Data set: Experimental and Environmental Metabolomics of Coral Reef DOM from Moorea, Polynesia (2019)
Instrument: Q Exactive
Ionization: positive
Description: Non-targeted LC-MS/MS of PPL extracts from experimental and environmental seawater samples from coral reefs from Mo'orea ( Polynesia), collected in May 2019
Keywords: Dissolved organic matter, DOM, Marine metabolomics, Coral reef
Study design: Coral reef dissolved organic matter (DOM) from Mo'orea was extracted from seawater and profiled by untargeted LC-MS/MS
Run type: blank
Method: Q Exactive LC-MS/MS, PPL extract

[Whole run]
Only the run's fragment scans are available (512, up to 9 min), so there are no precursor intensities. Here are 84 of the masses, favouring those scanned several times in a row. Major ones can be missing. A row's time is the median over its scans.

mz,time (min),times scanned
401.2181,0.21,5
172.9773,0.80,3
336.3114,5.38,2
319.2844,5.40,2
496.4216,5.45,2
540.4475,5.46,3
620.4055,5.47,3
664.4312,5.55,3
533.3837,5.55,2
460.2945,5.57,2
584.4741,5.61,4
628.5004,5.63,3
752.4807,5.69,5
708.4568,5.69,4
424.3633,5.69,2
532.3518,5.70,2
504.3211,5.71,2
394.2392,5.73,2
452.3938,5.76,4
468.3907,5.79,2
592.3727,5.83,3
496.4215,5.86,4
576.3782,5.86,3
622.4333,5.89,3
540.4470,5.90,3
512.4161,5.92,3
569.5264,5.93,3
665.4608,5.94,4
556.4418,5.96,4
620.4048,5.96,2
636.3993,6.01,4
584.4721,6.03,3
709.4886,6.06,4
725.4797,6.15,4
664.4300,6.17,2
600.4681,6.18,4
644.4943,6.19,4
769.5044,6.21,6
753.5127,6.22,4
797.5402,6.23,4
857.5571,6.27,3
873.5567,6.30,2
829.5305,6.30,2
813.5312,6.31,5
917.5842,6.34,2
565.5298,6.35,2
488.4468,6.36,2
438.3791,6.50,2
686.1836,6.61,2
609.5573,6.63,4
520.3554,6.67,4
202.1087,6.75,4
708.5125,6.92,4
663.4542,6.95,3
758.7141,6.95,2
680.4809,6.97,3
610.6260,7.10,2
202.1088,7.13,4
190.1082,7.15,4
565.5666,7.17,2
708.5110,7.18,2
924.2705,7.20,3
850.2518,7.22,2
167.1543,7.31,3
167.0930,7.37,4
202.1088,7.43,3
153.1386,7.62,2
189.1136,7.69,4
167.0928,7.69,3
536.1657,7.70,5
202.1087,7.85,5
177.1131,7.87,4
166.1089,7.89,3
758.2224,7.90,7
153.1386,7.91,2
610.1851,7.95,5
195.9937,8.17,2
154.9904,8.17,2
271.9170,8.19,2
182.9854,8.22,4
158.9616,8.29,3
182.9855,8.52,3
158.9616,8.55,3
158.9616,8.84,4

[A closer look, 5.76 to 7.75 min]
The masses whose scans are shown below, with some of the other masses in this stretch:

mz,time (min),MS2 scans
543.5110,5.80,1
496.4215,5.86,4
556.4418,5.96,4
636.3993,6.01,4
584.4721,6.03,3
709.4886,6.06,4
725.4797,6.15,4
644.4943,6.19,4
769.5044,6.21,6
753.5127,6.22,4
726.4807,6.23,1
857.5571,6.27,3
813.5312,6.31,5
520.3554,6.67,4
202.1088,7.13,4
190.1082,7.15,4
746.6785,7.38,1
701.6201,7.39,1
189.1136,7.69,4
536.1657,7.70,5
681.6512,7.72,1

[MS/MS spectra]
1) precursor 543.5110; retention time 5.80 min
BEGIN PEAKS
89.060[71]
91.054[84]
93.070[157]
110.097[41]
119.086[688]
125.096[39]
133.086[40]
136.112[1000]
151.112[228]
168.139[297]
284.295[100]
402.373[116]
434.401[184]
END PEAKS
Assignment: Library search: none. Tentative formulas, best first: C32H67N2O4+, score 0.23. Low-mass fragments fit 168.139 C10H18NO+, 151.112 C10H15O+, 136.112 C9H14N+, 119.086 C9H11+, 93.070 C7H9+, 91.054 C7H7+, 89.060 C4H9O2+.

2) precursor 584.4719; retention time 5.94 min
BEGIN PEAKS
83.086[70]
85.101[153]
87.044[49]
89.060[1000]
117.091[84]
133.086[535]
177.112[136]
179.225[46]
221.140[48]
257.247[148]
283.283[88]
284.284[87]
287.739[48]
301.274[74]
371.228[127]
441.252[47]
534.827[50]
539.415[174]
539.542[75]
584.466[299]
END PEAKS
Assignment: Tentatively CCCCCCCCCCCCCCOCCOCCOCCOCCOCCOCCOCCOCCO or a related isomer (C30H62O9, [M+NH4]+). Likely class: Organooxygen compounds.
Peaks:
  83.086 = C6H11+
  85.101 = C6H13+
  87.044 = C4H7O2+
  89.060 = C4H9O2+
  117.091 = C6H13O2+
  177.112 = C8H17O4+
  257.247 = C16H33O2+
  301.274 = C18H37O3+
  371.228 = C16H35O9+
  539.415 = C28H59O9+ (C2H7N lost)

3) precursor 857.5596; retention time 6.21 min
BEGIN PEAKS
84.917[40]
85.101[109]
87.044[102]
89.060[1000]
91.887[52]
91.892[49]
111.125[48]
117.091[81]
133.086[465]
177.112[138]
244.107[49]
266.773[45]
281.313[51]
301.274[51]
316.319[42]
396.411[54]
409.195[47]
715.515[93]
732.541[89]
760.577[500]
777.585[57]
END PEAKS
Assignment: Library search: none. No formula scored well. Low-mass fragments fit 117.091 C6H13O2+, 89.060 C4H9O2+, 87.044 C4H7O2+, 85.101 C6H13+.

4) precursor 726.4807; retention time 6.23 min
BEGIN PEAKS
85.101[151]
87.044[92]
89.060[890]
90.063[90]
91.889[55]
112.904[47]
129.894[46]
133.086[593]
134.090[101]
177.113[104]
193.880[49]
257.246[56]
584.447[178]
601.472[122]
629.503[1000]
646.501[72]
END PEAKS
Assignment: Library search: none. No formula scored well. Low-mass fragments fit 89.060 C4H9O2+, 87.044 C4H7O2+, 85.101 C6H13+.

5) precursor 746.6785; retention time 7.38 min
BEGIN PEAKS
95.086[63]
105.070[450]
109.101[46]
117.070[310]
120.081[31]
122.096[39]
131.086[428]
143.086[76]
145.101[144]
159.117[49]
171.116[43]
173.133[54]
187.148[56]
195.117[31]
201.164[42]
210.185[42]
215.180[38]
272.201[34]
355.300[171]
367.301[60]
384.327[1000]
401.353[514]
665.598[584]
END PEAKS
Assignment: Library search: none. No formula scored well. Low-mass fragments fit 173.133 C13H17+, 145.101 C11H13+, 143.086 C11H11+, 131.086 C10H11+, 117.070 C9H9+, 105.070 C8H9+, 95.086 C7H11+.

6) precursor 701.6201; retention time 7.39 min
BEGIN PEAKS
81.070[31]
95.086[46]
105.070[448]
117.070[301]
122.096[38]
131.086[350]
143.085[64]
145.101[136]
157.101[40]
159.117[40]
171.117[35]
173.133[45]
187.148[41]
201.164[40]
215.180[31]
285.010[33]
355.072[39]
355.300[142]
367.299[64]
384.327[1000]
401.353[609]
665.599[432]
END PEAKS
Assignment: Tentatively CCCCCCC(O)CCCCCCCCCCC(=O)NCc1cccc(CNC(=O)CCCCCCCCCCC(O)CCCCCC)c1 or a related isomer (C44H80N2O4, [M+H]+). Likely class: Fatty Acyls.
Peaks:
  95.086 = C7H11+
  105.070 = C8H9+
  117.070 = C9H9+
  131.086 = C10H11+
  143.085 = C11H11+
  145.101 = C11H13+
  173.133 = C13H17+
  187.148 = C14H19+
  355.300 = C25H39O+
  367.299 = C26H39O+
  384.327 = C26H42NO+
  401.353 = C26H45N2O+
  665.599 = C44H77N2O2+ (2 H2O lost)

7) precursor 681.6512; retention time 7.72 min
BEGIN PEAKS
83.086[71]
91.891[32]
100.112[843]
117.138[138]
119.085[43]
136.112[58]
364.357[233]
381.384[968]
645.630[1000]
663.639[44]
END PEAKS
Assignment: Tentatively CCCCCCC(O)CCCCCCCCCCC(=O)NCCCCCCNC(=O)CCCCCCCCCCC(O)CCCCCC or a related isomer (C42H84N2O4, [M+H]+). Likely class: Fatty Acyls.
Peaks:
  83.086 = C6H11+
  100.112 = C6H14N+
  117.138 = C6H17N2+
  119.085 = C9H11+
  136.112 = C9H14N+
  364.357 = C24H46NO+
  381.384 = C24H49N2O+
  645.630 = C42H81N2O2+ (2 H2O lost)
  663.639 = C42H83N2O3+ (H2O lost)

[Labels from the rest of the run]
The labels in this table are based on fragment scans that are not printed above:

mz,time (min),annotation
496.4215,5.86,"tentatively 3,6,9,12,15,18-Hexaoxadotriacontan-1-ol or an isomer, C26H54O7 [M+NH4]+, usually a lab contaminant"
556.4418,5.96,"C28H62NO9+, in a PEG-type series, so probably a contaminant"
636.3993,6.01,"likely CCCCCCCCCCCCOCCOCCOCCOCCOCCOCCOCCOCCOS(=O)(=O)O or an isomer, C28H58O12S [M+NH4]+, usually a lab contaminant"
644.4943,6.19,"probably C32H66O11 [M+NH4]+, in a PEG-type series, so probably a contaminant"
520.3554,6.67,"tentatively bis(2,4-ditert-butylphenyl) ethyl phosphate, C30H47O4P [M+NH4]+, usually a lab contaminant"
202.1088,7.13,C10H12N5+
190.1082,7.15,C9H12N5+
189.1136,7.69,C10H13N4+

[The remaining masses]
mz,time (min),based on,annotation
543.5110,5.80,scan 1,unlabelled
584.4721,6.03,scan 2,"tentatively CCCCCCCCCCCCCCOCCOCCOCCOCCOCCOCCOCCOCCO or an isomer, C30H62O9 [M+NH4]+, usually a lab contaminant"
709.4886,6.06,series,"probably a PEG-type polymer or detergent, in a series with steps of C2H4O"
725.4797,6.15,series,"probably a PEG-type polymer or detergent, in a series with steps of C2H4O"
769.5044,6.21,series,"probably a PEG-type polymer or detergent, in a series with steps of C2H4O"
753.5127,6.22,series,"probably a PEG-type polymer or detergent, in a series with steps of C2H4O"
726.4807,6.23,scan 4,unlabelled
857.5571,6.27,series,"probably a PEG-type polymer or detergent, in a series with steps of C2H4O"
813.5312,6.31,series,"probably a PEG-type polymer or detergent, in a series with steps of C2H4O"
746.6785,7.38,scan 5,unlabelled
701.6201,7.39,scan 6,"tentatively CCCCCCC(O)CCCCCCCCCCC(=O)NCc1cccc(CNC(=O)CCCCCCCCCCC(O)CCCCCC)c1 or an isomer, C44H80N2O4 [M+H]+, usually a lab contaminant"
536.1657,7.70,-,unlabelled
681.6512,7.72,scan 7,"tentatively CCCCCCC(O)CCCCCCCCCCC(=O)NCCCCCCNC(=O)CCCCCCCCCCC(O)CCCCCC or an isomer, C42H84N2O4 [M+H]+, usually a lab contaminant"